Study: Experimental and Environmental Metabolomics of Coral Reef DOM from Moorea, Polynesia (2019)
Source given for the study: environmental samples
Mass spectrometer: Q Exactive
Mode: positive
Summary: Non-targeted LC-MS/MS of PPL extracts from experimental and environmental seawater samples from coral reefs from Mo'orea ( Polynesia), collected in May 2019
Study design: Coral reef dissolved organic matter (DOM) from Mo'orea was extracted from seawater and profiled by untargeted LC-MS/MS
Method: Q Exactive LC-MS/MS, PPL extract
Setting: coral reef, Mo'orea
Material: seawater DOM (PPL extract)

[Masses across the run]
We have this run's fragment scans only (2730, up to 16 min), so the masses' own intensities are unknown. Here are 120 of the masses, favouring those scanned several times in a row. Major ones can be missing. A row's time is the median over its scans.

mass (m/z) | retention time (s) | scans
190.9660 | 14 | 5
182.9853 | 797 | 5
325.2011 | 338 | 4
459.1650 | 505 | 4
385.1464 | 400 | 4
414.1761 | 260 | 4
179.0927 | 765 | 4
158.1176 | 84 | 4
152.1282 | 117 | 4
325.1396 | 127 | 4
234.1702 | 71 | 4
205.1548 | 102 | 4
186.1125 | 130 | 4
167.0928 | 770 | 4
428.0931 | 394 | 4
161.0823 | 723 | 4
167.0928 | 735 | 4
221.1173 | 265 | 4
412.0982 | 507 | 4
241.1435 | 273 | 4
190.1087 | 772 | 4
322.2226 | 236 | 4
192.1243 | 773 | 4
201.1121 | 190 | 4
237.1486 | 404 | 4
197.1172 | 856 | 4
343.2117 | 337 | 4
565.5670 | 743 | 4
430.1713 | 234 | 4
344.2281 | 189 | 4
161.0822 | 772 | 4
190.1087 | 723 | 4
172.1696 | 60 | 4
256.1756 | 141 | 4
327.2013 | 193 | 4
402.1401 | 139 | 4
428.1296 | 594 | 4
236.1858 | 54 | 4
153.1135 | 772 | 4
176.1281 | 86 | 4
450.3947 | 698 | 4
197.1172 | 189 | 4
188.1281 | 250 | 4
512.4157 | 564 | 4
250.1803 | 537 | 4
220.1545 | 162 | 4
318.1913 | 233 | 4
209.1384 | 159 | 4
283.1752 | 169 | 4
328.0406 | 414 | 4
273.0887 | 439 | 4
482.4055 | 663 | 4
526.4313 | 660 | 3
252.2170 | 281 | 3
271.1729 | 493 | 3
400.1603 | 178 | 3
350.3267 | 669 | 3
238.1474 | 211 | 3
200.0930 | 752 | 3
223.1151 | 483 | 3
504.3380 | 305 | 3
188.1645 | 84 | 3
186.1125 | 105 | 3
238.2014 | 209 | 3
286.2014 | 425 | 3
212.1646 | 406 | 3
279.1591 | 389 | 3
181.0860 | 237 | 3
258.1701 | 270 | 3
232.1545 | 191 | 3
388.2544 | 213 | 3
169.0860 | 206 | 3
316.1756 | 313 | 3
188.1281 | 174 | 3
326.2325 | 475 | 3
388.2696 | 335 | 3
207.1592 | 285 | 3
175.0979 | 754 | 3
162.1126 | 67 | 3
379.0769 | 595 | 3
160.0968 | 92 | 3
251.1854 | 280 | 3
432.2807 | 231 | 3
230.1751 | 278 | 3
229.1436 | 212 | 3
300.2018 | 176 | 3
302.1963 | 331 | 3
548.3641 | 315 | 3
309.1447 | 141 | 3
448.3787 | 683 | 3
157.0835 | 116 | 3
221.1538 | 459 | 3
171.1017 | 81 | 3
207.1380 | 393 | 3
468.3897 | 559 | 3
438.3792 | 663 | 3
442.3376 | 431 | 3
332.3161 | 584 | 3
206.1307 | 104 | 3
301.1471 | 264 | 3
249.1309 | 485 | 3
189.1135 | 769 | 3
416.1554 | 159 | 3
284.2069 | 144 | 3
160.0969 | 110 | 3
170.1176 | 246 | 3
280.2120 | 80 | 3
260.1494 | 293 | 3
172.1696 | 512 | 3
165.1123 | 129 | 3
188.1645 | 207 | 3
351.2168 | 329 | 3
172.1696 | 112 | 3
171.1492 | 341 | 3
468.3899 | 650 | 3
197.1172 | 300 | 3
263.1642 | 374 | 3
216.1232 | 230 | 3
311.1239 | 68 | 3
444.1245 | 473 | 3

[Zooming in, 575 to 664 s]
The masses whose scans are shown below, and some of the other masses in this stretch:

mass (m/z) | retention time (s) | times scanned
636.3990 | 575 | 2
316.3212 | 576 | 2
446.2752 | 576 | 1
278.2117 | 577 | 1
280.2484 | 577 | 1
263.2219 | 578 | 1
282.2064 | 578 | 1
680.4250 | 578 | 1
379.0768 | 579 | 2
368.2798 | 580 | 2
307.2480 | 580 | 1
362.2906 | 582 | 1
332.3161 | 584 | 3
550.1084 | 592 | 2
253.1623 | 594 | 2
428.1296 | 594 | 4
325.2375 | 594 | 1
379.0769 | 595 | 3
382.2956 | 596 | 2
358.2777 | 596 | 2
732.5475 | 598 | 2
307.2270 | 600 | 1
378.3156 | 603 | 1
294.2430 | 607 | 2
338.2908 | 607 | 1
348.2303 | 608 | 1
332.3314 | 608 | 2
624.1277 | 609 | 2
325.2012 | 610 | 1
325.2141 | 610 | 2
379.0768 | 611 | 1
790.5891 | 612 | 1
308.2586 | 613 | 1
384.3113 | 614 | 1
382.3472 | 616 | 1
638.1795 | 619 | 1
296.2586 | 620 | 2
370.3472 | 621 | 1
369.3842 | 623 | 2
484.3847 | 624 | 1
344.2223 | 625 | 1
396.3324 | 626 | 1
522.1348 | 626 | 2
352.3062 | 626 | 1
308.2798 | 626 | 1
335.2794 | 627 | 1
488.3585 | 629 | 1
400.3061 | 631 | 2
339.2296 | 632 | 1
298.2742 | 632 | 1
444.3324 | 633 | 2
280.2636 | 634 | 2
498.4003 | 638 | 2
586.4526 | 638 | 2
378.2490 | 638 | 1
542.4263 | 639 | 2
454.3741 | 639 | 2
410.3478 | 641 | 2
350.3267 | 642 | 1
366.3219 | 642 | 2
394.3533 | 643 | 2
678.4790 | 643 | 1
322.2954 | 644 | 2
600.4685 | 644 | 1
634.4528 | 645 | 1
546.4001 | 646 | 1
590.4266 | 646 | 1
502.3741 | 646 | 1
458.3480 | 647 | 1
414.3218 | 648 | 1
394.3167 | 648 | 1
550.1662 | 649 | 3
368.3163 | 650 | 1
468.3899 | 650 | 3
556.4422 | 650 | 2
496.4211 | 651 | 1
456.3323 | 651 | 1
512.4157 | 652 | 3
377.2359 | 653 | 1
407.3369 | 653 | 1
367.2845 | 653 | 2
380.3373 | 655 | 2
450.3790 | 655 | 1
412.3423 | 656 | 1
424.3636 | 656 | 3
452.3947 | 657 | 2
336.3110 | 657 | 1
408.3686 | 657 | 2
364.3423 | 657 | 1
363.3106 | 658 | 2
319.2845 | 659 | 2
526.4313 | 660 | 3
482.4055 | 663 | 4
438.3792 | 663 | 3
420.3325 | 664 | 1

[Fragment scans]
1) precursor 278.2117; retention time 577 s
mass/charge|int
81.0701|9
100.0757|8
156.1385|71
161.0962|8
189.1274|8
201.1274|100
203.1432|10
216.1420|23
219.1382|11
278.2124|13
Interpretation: Ion formula C17H28NO2+; adduct and structure open. (p = 1.00).
Annotated peaks: 81.0701 = C6H9+ (loss of C11H19NO2); 156.1385 = C9H18NO+ (loss of C8H10O); 161.0962 = C11H13O+ (loss of C6H15NO); 189.1274 = C13H17O+ (loss of C4H11NO); 201.1274 = C14H17O+; 203.1432 = C14H19O+ (loss of C3H9NO); 219.1382 = C14H19O2+ (loss of C3H9N); 278.2124 = precursor

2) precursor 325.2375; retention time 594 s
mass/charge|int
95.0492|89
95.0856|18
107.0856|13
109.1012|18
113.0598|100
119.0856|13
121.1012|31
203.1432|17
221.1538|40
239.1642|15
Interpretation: C19H33O4+; most likely C19H32O4 as [M+H]+. No structure assigned. (p = 0.83).
Annotated peaks: 95.0492 = C6H7O+; 95.0856 = C7H11+; 107.0856 = C8H11+; 109.1012 = C8H13+; 113.0598 = C6H9O2+; 119.0856 = C9H11+; 221.1538 = C14H21O2+ (loss of C5H12O2); 239.1642 = C14H23O3+ (loss of C5H10O)

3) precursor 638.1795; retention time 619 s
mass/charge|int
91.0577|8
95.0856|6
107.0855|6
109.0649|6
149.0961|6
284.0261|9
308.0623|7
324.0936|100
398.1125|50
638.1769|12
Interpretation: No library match. No formula scored well. Fragments with one fitting formula: 149.0961 C10H13O+, 109.0649 C7H9O+, 107.0855 C8H11+, 95.0856 C7H11+.

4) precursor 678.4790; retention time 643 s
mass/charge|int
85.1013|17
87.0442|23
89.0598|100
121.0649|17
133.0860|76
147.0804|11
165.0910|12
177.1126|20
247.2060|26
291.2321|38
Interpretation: Tentatively CCCCCCCCCc1ccc(OCCOCCOCCOCCOCCOCCOCCOCCOCCOCCO)cc1 or a related isomer (C35H64O11, [M+NH4]+). (p = 0.52). Class: Phenol ethers.
Structure candidates for C35H64O11 [M+NH4]+, most likely first: 18% CCCCCCCCCc1ccc(OCCOCCOCCOCCOCCOCCOCCOCCOCCOCCO)cc1; 14% CCCCCCC(C)(C)c1ccc(OCCOCCOCCOCCOCCOCCOCCOCCOCCOCCO)cc1; 6% CC(C)CC(C)CC(C)c1ccc(OCCOCCOCCOCCOCCOCCOCCOCCOCCOCCO)cc1; 62% something else
Annotated peaks: 85.1013 = C6H13+; 87.0442 = C4H7O2+; 89.0598 = C4H9O2+; 121.0649 = C8H9O+; 133.0860 = C6H13O3+; 147.0804 = C10H11O+; 165.0910 = C10H13O2+; 177.1126 = C8H17O4+; 247.2060 = C17H27O+; 291.2321 = C19H31O2+

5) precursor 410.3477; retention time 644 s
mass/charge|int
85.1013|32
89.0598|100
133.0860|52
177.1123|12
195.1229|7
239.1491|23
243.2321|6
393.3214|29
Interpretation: Tentatively 2-[2-[2-[2-(2-undecoxyethoxy)ethoxy]ethoxy]ethoxy]ethanol, CCCCCCCCCCCOCCOCCOCCOCCOCCO or a related isomer (C21H44O6, [M+NH4]+). (p = 0.66). Class: Organooxygen compounds.
Annotated peaks: 85.1013 = C6H13+; 195.1229 = C8H19O5+; 239.1491 = C10H23O6+ (loss of C11H25N); 393.3214 = C21H45O6+ (loss of NH3)

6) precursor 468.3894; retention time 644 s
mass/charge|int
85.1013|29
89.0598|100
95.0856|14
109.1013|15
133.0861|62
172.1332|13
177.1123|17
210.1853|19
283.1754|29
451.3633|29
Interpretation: C24H54NO7+; most likely C24H50O7 as [M+NH4]+. No structure assigned. (p = 0.92). Class: Organooxygen compounds. This scan alone may not settle the call.
Structure candidates for C24H50O7 [M+NH4]+, most likely first: 13% CCCCCCCCCCOCC(C)OCC(C)OCCOCCOCCOCCO (in silico); 87% something else
Annotated peaks: 85.1013 = C6H13+; 95.0856 = C7H11+; 109.1013 = C8H13+; 172.1332 = C9H18NO2+; 210.1853 = C13H24NO+; 283.1754 = C12H27O7+ (loss of C12H27N); 451.3633 = C24H51O7+ (loss of NH3)

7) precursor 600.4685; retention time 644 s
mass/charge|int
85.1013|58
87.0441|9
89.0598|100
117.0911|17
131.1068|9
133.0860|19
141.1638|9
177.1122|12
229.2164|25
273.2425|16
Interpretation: [M+NH4]+ of C30H62O10; probably Polidocanol, CCCCCCCCCCCCOCCOCCOCCOCCOCCOCCOCCOCCOCCO or a near isomer. (p = 0.86). Class: Organooxygen compounds.
Annotated peaks: 85.1013 = C6H13+; 87.0441 = C4H7O2+; 89.0598 = C4H9O2+; 117.0911 = C6H13O2+; 131.1068 = C7H15O2+; 133.0860 = C6H13O3+; 141.1638 = C10H21+; 177.1122 = C8H17O4+; 229.2164 = C14H29O2+; 273.2425 = C16H33O3+

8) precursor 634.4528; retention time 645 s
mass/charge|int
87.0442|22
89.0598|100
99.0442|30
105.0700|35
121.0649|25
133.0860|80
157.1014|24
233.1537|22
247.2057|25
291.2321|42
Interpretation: [M+NH4]+ of C33H60O10; best candidate, uncertain: Nonoxynol-9, CCCCCCCCCc1ccc(OCCOCCOCCOCCOCCOCCOCCOCCOCCO)cc1. (p = 0.58). Class: Phenol ethers.
Structure candidates for C33H60O10 [M+NH4]+, most likely first: 58% Nonoxynol-9, CCCCCCCCCc1ccc(OCCOCCOCCOCCOCCOCCOCCOCCOCCO)cc1; 6% CCC(C)CCC(CC)c1ccc(OCCOCCOCCOCCOCCOCCOCCOCCOCCO)cc1; 5% CCC(C)CC(C)(CC)c1ccc(OCCOCCOCCOCCOCCOCCOCCOCCOCCO)cc1; 3% CCCCCCCCCc1ccccc1OCCOCCOCCOCCOCCOCCOCCOCCOCCO; 28% something else
Annotated peaks: 87.0442 = C4H7O2+; 89.0598 = C4H9O2+; 99.0442 = C5H7O2+; 105.0700 = C8H9+; 121.0649 = C8H9O+; 133.0860 = C6H13O3+; 157.1014 = C12H13+; 233.1537 = C15H21O2+; 247.2057 = C17H27O+; 291.2321 = C19H31O2+

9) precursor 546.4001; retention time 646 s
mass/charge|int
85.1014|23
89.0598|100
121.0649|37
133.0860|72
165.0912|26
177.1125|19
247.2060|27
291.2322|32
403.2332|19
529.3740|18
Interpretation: Tentatively CCCCCCCCCc1ccc(OCCOCCOCCOCCOCCOCCOCCO)cc1 or a related isomer (C29H52O8, [M+NH4]+). (p = 0.52). Class: Benzene and substituted derivatives.
Structure candidates for C29H52O8 [M+NH4]+, most likely first: 22% CCCCCCCCCc1ccc(OCCOCCOCCOCCOCCOCCOCCO)cc1; 18% CCCCCCC(C)(C)c1ccc(OCCOCCOCCOCCOCCOCCOCCO)cc1; 60% something else
Annotated peaks: 85.1014 = C6H13+; 121.0649 = C8H9O+; 165.0912 = C10H13O2+; 247.2060 = C17H27O+; 291.2322 = C19H31O2+; 403.2332 = C20H35O8+ (loss of C9H21N); 529.3740 = C29H53O8+ (loss of NH3)

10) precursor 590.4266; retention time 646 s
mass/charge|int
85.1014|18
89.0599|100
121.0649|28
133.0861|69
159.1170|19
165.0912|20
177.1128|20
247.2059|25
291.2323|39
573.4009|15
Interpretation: Tentatively CCCCCCCCCc1ccc(OCCOCCOCCOCCOCCOCCOCCOCCO)cc1 or a related isomer (C31H56O9, [M+NH4]+). (p = 0.52). Class: Phenol ethers.
Structure candidates for C31H56O9 [M+NH4]+, most likely first: 30% CCCCCCCCCc1ccc(OCCOCCOCCOCCOCCOCCOCCOCCO)cc1; 20% CCCCCCC(C)(C)c1ccc(OCCOCCOCCOCCOCCOCCOCCOCCO)cc1; 50% something else
Annotated peaks: 85.1014 = C6H13+; 121.0649 = C8H9O+; 159.1170 = C12H15+; 165.0912 = C10H13O2+; 247.2059 = C17H27O+; 291.2323 = C19H31O2+; 573.4009 = C31H57O9+ (loss of NH3)

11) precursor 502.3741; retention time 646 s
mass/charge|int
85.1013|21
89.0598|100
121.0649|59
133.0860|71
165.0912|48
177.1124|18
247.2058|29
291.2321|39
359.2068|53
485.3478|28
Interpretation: C27H52NO7+; most likely C27H48O7 as [M+NH4]+. No structure assigned. (p = 1.00). Class: Benzene and substituted derivatives.
Structure candidates for C27H48O7 [M+NH4]+, most likely first: 21% CCCCCCC(C)(C)c1ccc(OCCOCCOCCOCCOCCOCCO)cc1; 14% CCCCCCCCCc1ccc(OCCOCCOCCOCCOCCOCCO)cc1; 65% something else
Annotated peaks: 85.1013 = C6H13+; 121.0649 = C8H9O+; 165.0912 = C10H13O2+; 247.2058 = C17H27O+; 359.2068 = C18H31O7+ (loss of C9H21N); 485.3478 = C27H49O7+ (loss of NH3)

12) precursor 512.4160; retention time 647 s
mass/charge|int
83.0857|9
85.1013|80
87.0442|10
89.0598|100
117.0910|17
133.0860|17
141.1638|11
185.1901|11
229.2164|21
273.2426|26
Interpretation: Tentatively Dodecylheptaglycol, CCCCCCCCCCCCOCCOCCOCCOCCOCCOCCOCCO or a related isomer (C26H54O8, [M+NH4]+). (p = 0.51). Class: Organooxygen compounds.
Annotated peaks: 83.0857 = C6H11+; 85.1013 = C6H13+; 87.0442 = C4H7O2+; 89.0598 = C4H9O2+; 117.0910 = C6H13O2+; 133.0860 = C6H13O3+; 141.1638 = C10H21+; 185.1901 = C12H25O+; 229.2164 = C14H29O2+; 273.2426 = C16H33O3+

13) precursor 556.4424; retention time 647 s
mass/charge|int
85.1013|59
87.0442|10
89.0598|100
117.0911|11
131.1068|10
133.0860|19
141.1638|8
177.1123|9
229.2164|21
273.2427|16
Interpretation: Tentatively Octaethylene glycol monododecyl ether, CCCCCCCCCCCCOCCOCCOCCOCCOCCOCCOCCOCCO or a related isomer (C28H58O9, [M+NH4]+). (p = 0.51). Class: Organooxygen compounds.
Annotated peaks: 85.1013 = C6H13+; 87.0442 = C4H7O2+; 89.0598 = C4H9O2+; 117.0911 = C6H13O2+; 131.1068 = C7H15O2+; 133.0860 = C6H13O3+; 141.1638 = C10H21+; 177.1123 = C8H17O4+; 229.2164 = C14H29O2+; 273.2427 = C16H33O3+

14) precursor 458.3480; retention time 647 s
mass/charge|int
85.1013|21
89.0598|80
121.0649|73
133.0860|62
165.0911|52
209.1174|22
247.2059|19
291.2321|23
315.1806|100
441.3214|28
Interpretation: C25H48NO6+; most likely C25H44O6 as [M+NH4]+. No structure assigned. (p = 1.00). Class: Benzene and substituted derivatives.
Structure candidates for C25H44O6 [M+NH4]+, most likely first: 28% CCCCCCC(C)(C)c1ccc(OCCOCCOCCOCCOCCO)cc1; 14% CCCCCCCCCc1ccc(OCCOCCOCCOCCOCCO)cc1; 58% something else
Annotated peaks: 85.1013 = C6H13+; 121.0649 = C8H9O+; 165.0911 = C10H13O2+; 209.1174 = C12H17O3+; 247.2059 = C17H27O+; 315.1806 = C16H27O6+ (loss of C9H21N); 441.3214 = C25H45O6+ (loss of NH3)

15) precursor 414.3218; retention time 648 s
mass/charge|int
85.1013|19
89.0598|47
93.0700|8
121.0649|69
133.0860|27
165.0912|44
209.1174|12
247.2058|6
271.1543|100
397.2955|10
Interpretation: C23H44NO5+; most likely C23H40O5 as [M+NH4]+. No structure assigned. (p = 1.00).
Annotated peaks: 85.1013 = C6H13+; 93.0700 = C7H9+; 121.0649 = C8H9O+; 165.0912 = C10H13O2+; 209.1174 = C12H17O3+; 271.1543 = C14H23O5+ (loss of C9H21N); 397.2955 = C23H41O5+ (loss of NH3)

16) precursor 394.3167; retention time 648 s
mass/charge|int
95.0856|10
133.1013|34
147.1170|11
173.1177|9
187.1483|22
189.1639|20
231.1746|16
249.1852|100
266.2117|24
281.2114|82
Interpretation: C20H44NO6+; most likely C20H40O6 as [M+NH4]+. No structure assigned. This scan alone may not settle the call. (p = 0.87).
Structure candidates for C20H40O6 [M+NH4]+, most likely first: 22% 2-[2-[2-(2-hydroxyethoxy)ethoxy]ethoxy]ethyl dodecanoate, CCCCCCCCCCCC(=O)OCCOCCOCCOCCO; 78% something else
Annotated peaks: 95.0856 = C7H11+; 133.1013 = C10H13+; 147.1170 = C11H15+; 173.1177 = C9H17O3+; 187.1483 = C14H19+; 189.1639 = C14H21+; 281.2114 = C17H29O3+

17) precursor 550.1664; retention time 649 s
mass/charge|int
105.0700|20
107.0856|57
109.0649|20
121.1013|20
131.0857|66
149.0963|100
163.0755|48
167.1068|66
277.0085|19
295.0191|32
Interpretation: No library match. Formula candidates: C20H34NNaO13P+, score 0.22. Fragments with one fitting formula: 167.1068 C10H15O2+, 149.0963 C10H13O+, 131.0857 C10H11+, 109.0649 C7H9O+, 107.0856 C8H11+, 105.0700 C8H9+.

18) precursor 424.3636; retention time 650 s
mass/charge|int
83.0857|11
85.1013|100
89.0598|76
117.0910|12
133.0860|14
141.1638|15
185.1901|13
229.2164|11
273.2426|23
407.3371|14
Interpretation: [M+NH4]+ of C22H46O6; probably Laureth-5, CCCCCCCCCCCCOCCOCCOCCOCCOCCO or a near isomer. (p = 0.71). Class: Organooxygen compounds.
Annotated peaks: 83.0857 = C6H11+; 85.1013 = C6H13+; 117.0910 = C6H13O2+; 141.1638 = C10H21+; 185.1901 = C12H25O+; 229.2164 = C14H29O2+; 407.3371 = C22H47O6+ (loss of NH3)

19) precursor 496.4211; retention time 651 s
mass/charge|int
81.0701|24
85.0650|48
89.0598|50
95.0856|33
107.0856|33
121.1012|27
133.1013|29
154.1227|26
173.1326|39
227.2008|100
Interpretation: Ion formula C26H58NO7+; adduct and structure open. (p = 0.97). Class: Organooxygen compounds. This scan alone may not settle the call.
Annotated peaks: 81.0701 = C6H9+; 85.0650 = C5H9O+; 95.0856 = C7H11+; 107.0856 = C8H11+; 133.1013 = C10H13+; 154.1227 = C9H16NO+; 173.1326 = C13H17+; 227.2008 = C14H27O2+

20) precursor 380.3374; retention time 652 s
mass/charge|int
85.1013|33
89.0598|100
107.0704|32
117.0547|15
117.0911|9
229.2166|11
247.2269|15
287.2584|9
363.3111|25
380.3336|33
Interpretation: [M+NH4]+ of C20H42O5; probably 3,6,9,12-Tetraoxatetracosan-1-ol, CCCCCCCCCCCCOCCOCCOCCOCCO or a near isomer. (p = 0.89). Class: Organooxygen compounds.
Structure candidates for C20H42O5 [M+NH4]+, most likely first: 32% 3,6,9,12-Tetraoxatetracosan-1-ol, CCCCCCCCCCCCOCCOCCOCCOCCO; 7% CCCCCCCCCCOCCOCCOCC(C)OCC(C)O (in silico); 61% something else
Annotated peaks: 85.1013 = C6H13+; 107.0704 = C4H11O3+; 117.0547 = C5H9O3+; 117.0911 = C6H13O2+; 247.2269 = C14H31O3+ (loss of C6H15NO2); 287.2584 = C17H35O3+; 363.3111 = C20H43O5+ (loss of NH3); 380.3336 = precursor

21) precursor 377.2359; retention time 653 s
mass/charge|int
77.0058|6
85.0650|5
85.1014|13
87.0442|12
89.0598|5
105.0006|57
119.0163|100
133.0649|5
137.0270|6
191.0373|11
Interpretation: C19H37O5S+; most likely C19H36O5S as [M+H]+. No structure assigned. (p = 0.89). Class: Carboxylic acids and derivatives.
Annotated peaks: 77.0058 = C2H5OS+; 85.0650 = C5H9O+; 85.1014 = C6H13+; 87.0442 = C4H7O2+; 105.0006 = C3H5O2S+; 119.0163 = C4H7O2S+; 133.0649 = C9H9O+; 137.0270 = C4H9O3S+; 191.0373 = C7H11O4S+ (loss of C12H26O)

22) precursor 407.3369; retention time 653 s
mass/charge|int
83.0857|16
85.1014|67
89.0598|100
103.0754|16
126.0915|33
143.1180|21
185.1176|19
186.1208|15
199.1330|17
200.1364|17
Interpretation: Comes out with scan 18, and together they fit one molecule, C22H46O6, as [M+NH4]+ there and [M+H]+ here. Tentatively Laureth-5, CCCCCCCCCCCCOCCOCCOCCOCCOCCO or a related isomer (C22H46O6, [M+H]+). (p = 0.52). Class: Organooxygen compounds.
Annotated peaks: 83.0857 = C6H11+; 85.1014 = C6H13+; 103.0754 = C5H11O2+; 185.1176 = C10H17O3+; 199.1330 = C11H19O3+

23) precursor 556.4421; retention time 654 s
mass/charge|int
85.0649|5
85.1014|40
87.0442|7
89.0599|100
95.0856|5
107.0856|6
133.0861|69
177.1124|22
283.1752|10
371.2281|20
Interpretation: Tentatively Octaethylene glycol monododecyl ether, CCCCCCCCCCCCOCCOCCOCCOCCOCCOCCOCCOCCO or a related isomer (C28H58O9, [M+NH4]+). (p = 0.55). Class: Organooxygen compounds.
Annotated peaks: 85.0649 = C5H9O+; 85.1014 = C6H13+; 87.0442 = C4H7O2+; 89.0599 = C4H9O2+; 95.0856 = C7H11+; 107.0856 = C8H11+; 133.0861 = C6H13O3+; 177.1124 = C8H17O4+; 283.1752 = C12H27O7+; 371.2281 = C16H35O9+ (loss of C12H27N)

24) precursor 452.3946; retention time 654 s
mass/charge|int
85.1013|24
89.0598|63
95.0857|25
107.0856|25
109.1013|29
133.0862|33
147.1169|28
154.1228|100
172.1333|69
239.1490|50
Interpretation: Ion formula C24H54NO6+; adduct and structure open. (p = 0.97). Class: Organooxygen compounds. This scan alone may not settle the call.
Annotated peaks: 85.1013 = C6H13+; 95.0857 = C7H11+; 107.0856 = C8H11+; 109.1013 = C8H13+; 147.1169 = C11H15+; 154.1228 = C9H16NO+; 172.1333 = C9H18NO2+; 239.1490 = C10H23O6+

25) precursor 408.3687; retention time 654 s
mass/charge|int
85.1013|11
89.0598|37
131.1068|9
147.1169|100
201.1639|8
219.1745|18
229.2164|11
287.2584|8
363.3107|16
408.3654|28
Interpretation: Best ion formula, uncertain: C22H50NO5+. (p = 0.55).
Structure candidates for C22H46O5 [M+NH4]+, most likely first: 27% 2-[2-[2-(2-tetradecoxyethoxy)ethoxy]ethoxy]ethanol, CCCCCCCCCCCCCCOCCOCCOCCOCCO; 73% something else
Annotated peaks: 85.1013 = C6H13+; 131.1068 = C7H15O2+; 147.1169 = C11H15+; 201.1639 = C15H21+; 219.1745 = C15H23O+; 363.3107 = C20H43O5+ (loss of C2H7N); 408.3654 = precursor

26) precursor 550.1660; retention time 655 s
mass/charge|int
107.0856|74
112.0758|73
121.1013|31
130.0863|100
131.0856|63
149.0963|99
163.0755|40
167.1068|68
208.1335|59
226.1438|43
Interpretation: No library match. No formula scored well. Fragments with one fitting formula: 167.1068 C10H15O2+, 149.0963 C10H13O+, 131.0856 C10H11+, 130.0863 C6H12NO2+, 112.0758 C6H10NO+, 107.0856 C8H11+.

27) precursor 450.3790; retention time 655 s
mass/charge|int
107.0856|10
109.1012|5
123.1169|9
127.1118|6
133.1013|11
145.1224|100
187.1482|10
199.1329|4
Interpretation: Best ion formula, uncertain: C24H52NO6+. This ion alone may not settle the call. (p = 0.84).
Annotated peaks: 107.0856 = C8H11+; 109.1012 = C8H13+; 123.1169 = C9H15+; 127.1118 = C8H15O+; 133.1013 = C10H13+; 145.1224 = C8H17O2+; 187.1482 = C14H19+; 199.1329 = C11H19O3+

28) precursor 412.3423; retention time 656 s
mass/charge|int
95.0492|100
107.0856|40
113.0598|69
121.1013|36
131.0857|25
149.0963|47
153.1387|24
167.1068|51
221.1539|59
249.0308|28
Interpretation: C24H46NO4+; most likely C24H42O4 as [M+NH4]+. No structure assigned. (p = 0.83).
Annotated peaks: 95.0492 = C6H7O+; 107.0856 = C8H11+; 113.0598 = C6H9O2+; 131.0857 = C10H11+; 149.0963 = C10H13O+; 167.1068 = C10H15O2+; 221.1539 = C14H21O2+

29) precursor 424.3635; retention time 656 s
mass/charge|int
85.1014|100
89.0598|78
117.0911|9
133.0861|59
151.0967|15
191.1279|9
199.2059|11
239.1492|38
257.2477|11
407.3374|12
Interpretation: Tentatively Laureth-5, CCCCCCCCCCCCOCCOCCOCCOCCOCCO or a related isomer (C22H46O6, [M+NH4]+). (p = 0.69). Class: Organooxygen compounds.
Annotated peaks: 85.1014 = C6H13+; 117.0911 = C6H13O2+; 151.0967 = C6H15O4+; 191.1279 = C9H19O4+; 199.2059 = C13H27O+; 239.1492 = C10H23O6+ (loss of C12H27N); 407.3374 = C22H47O6+ (loss of NH3)

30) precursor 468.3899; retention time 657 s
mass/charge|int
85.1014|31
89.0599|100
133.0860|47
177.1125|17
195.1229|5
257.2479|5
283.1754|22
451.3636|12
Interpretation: C24H54NO7+; most likely C24H50O7 as [M+NH4]+. No structure assigned. (p = 0.82). Class: Organooxygen compounds.
Structure candidates for C24H50O7 [M+NH4]+, most likely first: 38% Hexaethylene glycol monododecyl ether, CCCCCCCCCCCCOCCOCCOCCOCCOCCOCCO; 5% CCCCCCCCCCC(C)OCCOCCOCCOCCOCCOCCO (in silico); 57% something else
Annotated peaks: 85.1014 = C6H13+; 195.1229 = C8H19O5+; 257.2479 = C16H33O2+; 283.1754 = C12H27O7+ (loss of C12H27N); 451.3636 = C24H51O7+ (loss of NH3)

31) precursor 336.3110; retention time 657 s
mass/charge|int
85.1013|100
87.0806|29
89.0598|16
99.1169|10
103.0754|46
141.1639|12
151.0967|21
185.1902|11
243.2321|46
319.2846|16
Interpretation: Tentatively Triethylene Glycol Monododecyl Ether, CCCCCCCCCCCCOCCOCCOCCO or a related isomer (C18H38O4, [M+NH4]+). (p = 0.60). Class: Organooxygen compounds.
Annotated peaks: 85.1013 = C6H13+; 87.0806 = C5H11O+; 99.1169 = C7H15+; 103.0754 = C5H11O2+; 141.1639 = C10H21+; 151.0967 = C6H15O4+ (loss of C12H27N); 243.2321 = C15H31O2+; 319.2846 = C18H39O4+ (loss of NH3)

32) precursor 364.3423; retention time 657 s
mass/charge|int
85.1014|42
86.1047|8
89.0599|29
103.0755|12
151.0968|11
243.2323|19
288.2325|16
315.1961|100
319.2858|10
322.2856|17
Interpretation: Best ion formula, uncertain: C20H46NO4+. This scan alone may not settle the call.

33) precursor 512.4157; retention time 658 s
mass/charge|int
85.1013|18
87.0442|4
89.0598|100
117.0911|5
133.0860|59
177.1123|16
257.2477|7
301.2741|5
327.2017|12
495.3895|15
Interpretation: Tentatively Dodecylheptaglycol, CCCCCCCCCCCCOCCOCCOCCOCCOCCOCCOCCO or a related isomer (C26H54O8, [M+NH4]+). (p = 0.70). Class: Organooxygen compounds.
Annotated peaks: 85.1013 = C6H13+; 87.0442 = C4H7O2+; 89.0598 = C4H9O2+; 117.0911 = C6H13O2+; 133.0860 = C6H13O3+; 177.1123 = C8H17O4+; 257.2477 = C16H33O2+; 327.2017 = C14H31O8+ (loss of C12H27N); 495.3895 = C26H55O8+ (loss of NH3)

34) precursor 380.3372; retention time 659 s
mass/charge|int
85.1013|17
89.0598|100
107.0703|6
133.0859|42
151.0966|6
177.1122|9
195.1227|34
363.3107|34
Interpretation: [M+NH4]+ of C20H42O5; probably 3,6,9,12-Tetraoxatetracosan-1-ol, CCCCCCCCCCCCOCCOCCOCCOCCO or a near isomer. (p = 0.83). Class: Organooxygen compounds.
Annotated peaks: 85.1013 = C6H13+; 107.0703 = C4H11O3+; 151.0966 = C6H15O4+; 195.1227 = C8H19O5+ (loss of C12H27N); 363.3107 = C20H43O5+ (loss of NH3)

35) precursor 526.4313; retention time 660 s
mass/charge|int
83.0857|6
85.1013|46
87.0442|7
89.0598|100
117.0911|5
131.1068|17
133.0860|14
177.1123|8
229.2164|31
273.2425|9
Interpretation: Tentatively CCCCCCCCCCOCCOCCOCCOCCOCCOCCOCCOC(C)C or a related isomer (C27H56O8, [M+NH4]+). (p = 0.50). Class: Organooxygen compounds.
Structure candidates for C27H56O8 [M+NH4]+, most likely first: 13% CCCCCCCCCCOCCOCCOCCOCCOCCOCCOCCOC(C)C; 87% something else
Annotated peaks: 83.0857 = C6H11+; 85.1013 = C6H13+; 87.0442 = C4H7O2+; 117.0911 = C6H13O2+; 131.1068 = C7H15O2+; 229.2164 = C14H29O2+; 273.2425 = C16H33O3+

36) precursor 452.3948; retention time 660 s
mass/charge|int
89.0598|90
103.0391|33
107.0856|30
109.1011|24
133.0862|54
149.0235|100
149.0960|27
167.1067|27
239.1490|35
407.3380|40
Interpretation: C24H54NO6+; most likely C24H50O6 as [M+NH4]+. No structure assigned. (p = 0.73).
Structure candidates for C24H50O6 [M+NH4]+, most likely first: 33% CCCCCCCCCCCCCCOCCOCCOCCOCCOCCO; 67% something else
Annotated peaks: 103.0391 = C4H7O3+; 107.0856 = C8H11+; 109.1011 = C8H13+; 149.0960 = C10H13O+; 167.1067 = C10H15O2+; 239.1490 = C10H23O6+; 407.3380 = C22H47O6+ (loss of C2H7N)

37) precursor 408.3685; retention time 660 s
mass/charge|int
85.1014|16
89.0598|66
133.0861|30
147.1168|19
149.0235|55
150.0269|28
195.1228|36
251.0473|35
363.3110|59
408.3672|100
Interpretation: Tentatively 2-[2-[2-(2-tetradecoxyethoxy)ethoxy]ethoxy]ethanol, CCCCCCCCCCCCCCOCCOCCOCCOCCO or a related isomer (C22H46O5, [M+NH4]+). (p = 0.50).
Structure candidates for C22H46O5 [M+NH4]+, most likely first: 29% 2-[2-[2-(2-tetradecoxyethoxy)ethoxy]ethoxy]ethanol, CCCCCCCCCCCCCCOCCOCCOCCOCCO; 71% something else
Annotated peaks: 85.1014 = C6H13+; 147.1168 = C11H15+; 195.1228 = C8H19O5+; 363.3110 = C20H43O5+ (loss of C2H7N); 408.3672 = precursor

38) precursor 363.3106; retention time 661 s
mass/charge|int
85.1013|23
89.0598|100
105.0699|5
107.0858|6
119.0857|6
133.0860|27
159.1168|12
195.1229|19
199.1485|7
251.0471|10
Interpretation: Elutes with scan 20, and the two masses fit one molecule, C20H42O5, as [M+NH4]+ there and [M+H]+ here. Tentatively 3,6,9,12-Tetraoxatetracosan-1-ol, CCCCCCCCCCCCOCCOCCOCCOCCO or a related isomer (C20H42O5, [M+H]+). (p = 0.56). Class: Organooxygen compounds.
Structure candidates for C20H42O5 [M+H]+, most likely first: 29% 3,6,9,12-Tetraoxatetracosan-1-ol, CCCCCCCCCCCCOCCOCCOCCOCCO; 3% 2-[2-[2-[2-(3-methylundecoxy)ethoxy]ethoxy]ethoxy]ethanol, CCCCCCCCC(C)CCOCCOCCOCCOCCO; 68% something else
Annotated peaks: 85.1013 = C6H13+; 105.0699 = C8H9+; 107.0858 = C8H11+; 119.0857 = C9H11+; 159.1168 = C12H15+; 195.1229 = C8H19O5+ (loss of C12H24)

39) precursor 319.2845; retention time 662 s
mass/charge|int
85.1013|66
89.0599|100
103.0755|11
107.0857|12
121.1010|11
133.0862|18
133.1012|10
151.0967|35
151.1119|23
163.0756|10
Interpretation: Appears at about the same time as scan 31, and together they fit one molecule, C18H38O4, as [M+NH4]+ there and [M+H]+ here. Tentatively Triethylene Glycol Monododecyl Ether, CCCCCCCCCCCCOCCOCCOCCO or a related isomer (C18H38O4, [M+H]+). This scan alone may not settle the call. (p = 0.51).
Annotated peaks: 85.1013 = C6H13+; 103.0755 = C5H11O2+; 107.0857 = C8H11+; 133.1012 = C10H13+; 151.0967 = C6H15O4+ (loss of C12H24); 151.1119 = C10H15O+

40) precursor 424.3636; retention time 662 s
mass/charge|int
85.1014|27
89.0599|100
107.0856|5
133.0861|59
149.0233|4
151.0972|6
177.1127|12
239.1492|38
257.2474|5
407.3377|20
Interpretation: [M+NH4]+ of C22H46O6; probably Laureth-5, CCCCCCCCCCCCOCCOCCOCCOCCOCCO or a near isomer. (p = 0.80). Class: Organooxygen compounds.
Annotated peaks: 85.1014 = C6H13+; 107.0856 = C8H11+; 151.0972 = C6H15O4+; 239.1492 = C10H23O6+ (loss of C12H27N); 407.3377 = C22H47O6+ (loss of NH3)

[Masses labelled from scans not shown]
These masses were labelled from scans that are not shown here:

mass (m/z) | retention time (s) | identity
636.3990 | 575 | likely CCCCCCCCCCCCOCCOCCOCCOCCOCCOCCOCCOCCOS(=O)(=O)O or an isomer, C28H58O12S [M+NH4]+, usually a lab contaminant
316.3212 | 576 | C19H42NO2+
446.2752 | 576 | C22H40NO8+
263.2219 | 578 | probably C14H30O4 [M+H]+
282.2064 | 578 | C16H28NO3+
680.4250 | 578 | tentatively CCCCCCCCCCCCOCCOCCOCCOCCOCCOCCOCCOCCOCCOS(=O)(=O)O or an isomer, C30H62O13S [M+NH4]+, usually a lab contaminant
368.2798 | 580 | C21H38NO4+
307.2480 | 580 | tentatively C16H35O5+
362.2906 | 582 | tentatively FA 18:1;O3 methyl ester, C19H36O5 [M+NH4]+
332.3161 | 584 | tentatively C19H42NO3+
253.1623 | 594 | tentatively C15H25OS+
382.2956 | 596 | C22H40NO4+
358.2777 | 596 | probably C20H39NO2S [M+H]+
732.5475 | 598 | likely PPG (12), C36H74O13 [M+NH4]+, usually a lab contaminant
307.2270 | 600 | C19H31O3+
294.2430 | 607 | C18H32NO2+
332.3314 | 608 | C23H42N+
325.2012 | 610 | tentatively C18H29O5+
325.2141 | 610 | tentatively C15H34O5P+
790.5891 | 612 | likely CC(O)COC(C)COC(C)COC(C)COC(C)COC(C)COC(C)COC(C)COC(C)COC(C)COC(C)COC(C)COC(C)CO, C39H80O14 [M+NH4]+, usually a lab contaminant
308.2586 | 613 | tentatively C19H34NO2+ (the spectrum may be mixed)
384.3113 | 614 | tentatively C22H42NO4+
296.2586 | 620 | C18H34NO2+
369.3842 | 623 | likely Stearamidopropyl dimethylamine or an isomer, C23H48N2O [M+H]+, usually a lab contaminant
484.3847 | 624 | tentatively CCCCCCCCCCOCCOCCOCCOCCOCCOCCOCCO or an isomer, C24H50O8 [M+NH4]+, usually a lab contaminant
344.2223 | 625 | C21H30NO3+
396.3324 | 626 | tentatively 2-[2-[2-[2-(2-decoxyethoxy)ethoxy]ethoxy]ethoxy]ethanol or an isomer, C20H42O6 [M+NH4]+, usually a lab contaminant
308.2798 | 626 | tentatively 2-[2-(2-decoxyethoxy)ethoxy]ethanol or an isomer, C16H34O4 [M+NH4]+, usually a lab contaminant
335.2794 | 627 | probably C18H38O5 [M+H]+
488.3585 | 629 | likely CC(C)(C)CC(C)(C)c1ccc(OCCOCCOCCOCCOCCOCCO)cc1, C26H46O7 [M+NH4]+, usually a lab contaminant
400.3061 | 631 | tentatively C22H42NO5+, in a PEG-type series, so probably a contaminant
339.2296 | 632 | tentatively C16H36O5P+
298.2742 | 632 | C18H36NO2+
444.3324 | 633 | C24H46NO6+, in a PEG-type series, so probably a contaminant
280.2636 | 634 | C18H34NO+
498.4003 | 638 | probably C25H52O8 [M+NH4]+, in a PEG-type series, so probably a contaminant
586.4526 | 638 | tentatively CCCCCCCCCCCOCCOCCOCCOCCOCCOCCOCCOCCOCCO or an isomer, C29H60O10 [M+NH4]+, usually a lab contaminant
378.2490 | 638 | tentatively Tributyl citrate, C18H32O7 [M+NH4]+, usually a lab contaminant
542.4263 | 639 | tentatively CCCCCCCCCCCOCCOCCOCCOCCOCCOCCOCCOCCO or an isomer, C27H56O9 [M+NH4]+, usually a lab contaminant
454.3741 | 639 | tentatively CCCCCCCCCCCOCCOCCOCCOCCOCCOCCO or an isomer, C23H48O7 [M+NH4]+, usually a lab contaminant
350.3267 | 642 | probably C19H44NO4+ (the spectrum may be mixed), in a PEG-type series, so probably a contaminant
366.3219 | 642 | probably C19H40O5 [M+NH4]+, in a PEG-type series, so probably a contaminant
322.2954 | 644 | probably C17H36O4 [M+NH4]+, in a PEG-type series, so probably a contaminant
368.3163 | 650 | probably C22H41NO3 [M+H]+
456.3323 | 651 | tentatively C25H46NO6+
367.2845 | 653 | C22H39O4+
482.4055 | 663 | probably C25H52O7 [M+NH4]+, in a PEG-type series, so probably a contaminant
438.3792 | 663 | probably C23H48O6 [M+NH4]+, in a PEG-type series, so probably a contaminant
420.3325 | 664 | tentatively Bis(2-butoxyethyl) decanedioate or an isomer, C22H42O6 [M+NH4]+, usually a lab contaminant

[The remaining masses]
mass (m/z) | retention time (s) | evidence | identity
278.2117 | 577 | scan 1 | C17H28NO2+
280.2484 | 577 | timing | probably [M+NH4]+ of the molecule that gives 263.2219 (C14H30O4)
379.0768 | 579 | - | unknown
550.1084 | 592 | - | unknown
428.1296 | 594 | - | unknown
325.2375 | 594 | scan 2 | probably C19H32O4 [M+H]+
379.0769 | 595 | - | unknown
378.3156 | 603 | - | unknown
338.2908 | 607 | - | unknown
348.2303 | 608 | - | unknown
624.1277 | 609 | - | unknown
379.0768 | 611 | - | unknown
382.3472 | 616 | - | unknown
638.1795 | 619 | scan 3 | unknown
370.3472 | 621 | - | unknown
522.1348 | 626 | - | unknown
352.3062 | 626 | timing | probably [M+NH4]+ of the molecule that gives 335.2794 (C18H38O5)
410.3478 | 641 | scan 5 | tentatively 2-[2-[2-[2-(2-undecoxyethoxy)ethoxy]ethoxy]ethoxy]ethanol or an isomer, C21H44O6 [M+NH4]+, usually a lab contaminant
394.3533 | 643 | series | probably a PEG-type polymer or detergent, in a series with steps of C2H4O
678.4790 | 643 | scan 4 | tentatively CCCCCCCCCc1ccc(OCCOCCOCCOCCOCCOCCOCCOCCOCCOCCO)cc1 or an isomer, C35H64O11 [M+NH4]+, usually a lab contaminant
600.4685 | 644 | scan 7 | likely Polidocanol or an isomer, C30H62O10 [M+NH4]+, usually a lab contaminant
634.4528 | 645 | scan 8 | tentatively Nonoxynol-9, C33H60O10 [M+NH4]+, usually a lab contaminant
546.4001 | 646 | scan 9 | tentatively CCCCCCCCCc1ccc(OCCOCCOCCOCCOCCOCCOCCO)cc1 or an isomer, C29H52O8 [M+NH4]+, usually a lab contaminant
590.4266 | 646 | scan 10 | tentatively CCCCCCCCCc1ccc(OCCOCCOCCOCCOCCOCCOCCOCCO)cc1 or an isomer, C31H56O9 [M+NH4]+, usually a lab contaminant
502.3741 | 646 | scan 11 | probably C27H48O7 [M+NH4]+, in a PEG-type series, so probably a contaminant
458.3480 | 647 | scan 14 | probably C25H44O6 [M+NH4]+, in a PEG-type series, so probably a contaminant
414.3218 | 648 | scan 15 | probably C23H40O5 [M+NH4]+, in a PEG-type series, so probably a contaminant
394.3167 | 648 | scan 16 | probably C20H40O6 [M+NH4]+
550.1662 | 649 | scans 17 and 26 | unknown
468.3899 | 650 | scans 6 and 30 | probably C24H50O7 [M+NH4]+, in a PEG-type series, so probably a contaminant
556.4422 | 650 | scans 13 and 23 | tentatively Octaethylene glycol monododecyl ether or an isomer, C28H58O9 [M+NH4]+, usually a lab contaminant
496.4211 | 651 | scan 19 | probably C26H58NO7+, in a PEG-type series, so probably a contaminant
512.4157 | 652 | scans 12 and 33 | tentatively Dodecylheptaglycol or an isomer, C26H54O8 [M+NH4]+, usually a lab contaminant
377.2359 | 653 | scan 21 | probably C19H36O5S [M+H]+
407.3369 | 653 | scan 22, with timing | probably [M+H]+ of the molecule that gives 424.3636 (likely Laureth-5 or an isomer), usually a lab contaminant
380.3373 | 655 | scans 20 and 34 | likely 3,6,9,12-Tetraoxatetracosan-1-ol or an isomer, C20H42O5 [M+NH4]+, usually a lab contaminant
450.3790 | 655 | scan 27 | tentatively C24H52NO6+
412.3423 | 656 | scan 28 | probably C24H42O4 [M+NH4]+
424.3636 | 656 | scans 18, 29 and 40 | likely Laureth-5 or an isomer, C22H46O6 [M+NH4]+, usually a lab contaminant
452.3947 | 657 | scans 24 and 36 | probably C24H50O6 [M+NH4]+, in a PEG-type series, so probably a contaminant
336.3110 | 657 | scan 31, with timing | probably [M+NH4]+ of the molecule that gives 319.2845 (tentatively Triethylene Glycol Monododecyl Ether or an isomer), usually a lab contaminant
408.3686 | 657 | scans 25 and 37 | tentatively 2-[2-[2-(2-tetradecoxyethoxy)ethoxy]ethoxy]ethanol or an isomer, C22H46O5 [M+NH4]+, usually a lab contaminant
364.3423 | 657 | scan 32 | tentatively C20H46NO4+, in a PEG-type series, so probably a contaminant
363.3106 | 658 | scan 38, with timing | probably [M+H]+ of the molecule that gives 380.3373 (likely 3,6,9,12-Tetraoxatetracosan-1-ol or an isomer), usually a lab contaminant
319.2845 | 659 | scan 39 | tentatively Triethylene Glycol Monododecyl Ether or an isomer, C18H38O4 [M+H]+, usually a lab contaminant
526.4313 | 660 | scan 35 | tentatively CCCCCCCCCCOCCOCCOCCOCCOCCOCCOCCOC(C)C or an isomer, C27H56O8 [M+NH4]+, usually a lab contaminant

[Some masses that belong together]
- At 578 s, 2 masses probably come from one molecule, C14H30O4: 263.2219 [M+H]+ and 280.2484 [M+NH4]+.
- At 627 s, 2 masses probably come from one molecule, C18H38O5: 335.2794 [M+H]+ and 352.3062 [M+NH4]+.
- At 655 s, 2 masses probably come from one molecule, likely 3,6,9,12-Tetraoxatetracosan-1-ol or an isomer (C20H42O5), usually a lab contaminant: 380.3373 [M+NH4]+ and 363.3106 [M+H]+.
- At 656 s, 2 masses probably come from one molecule, likely Laureth-5 or an isomer (C22H46O6), usually a lab contaminant: 424.3636 [M+NH4]+ and 407.3369 [M+H]+.
- At 659 s, 2 masses probably come from one molecule, tentatively Triethylene Glycol Monododecyl Ether or an isomer (C18H38O4), usually a lab contaminant: 319.2845 [M+H]+ and 336.3110 [M+NH4]+.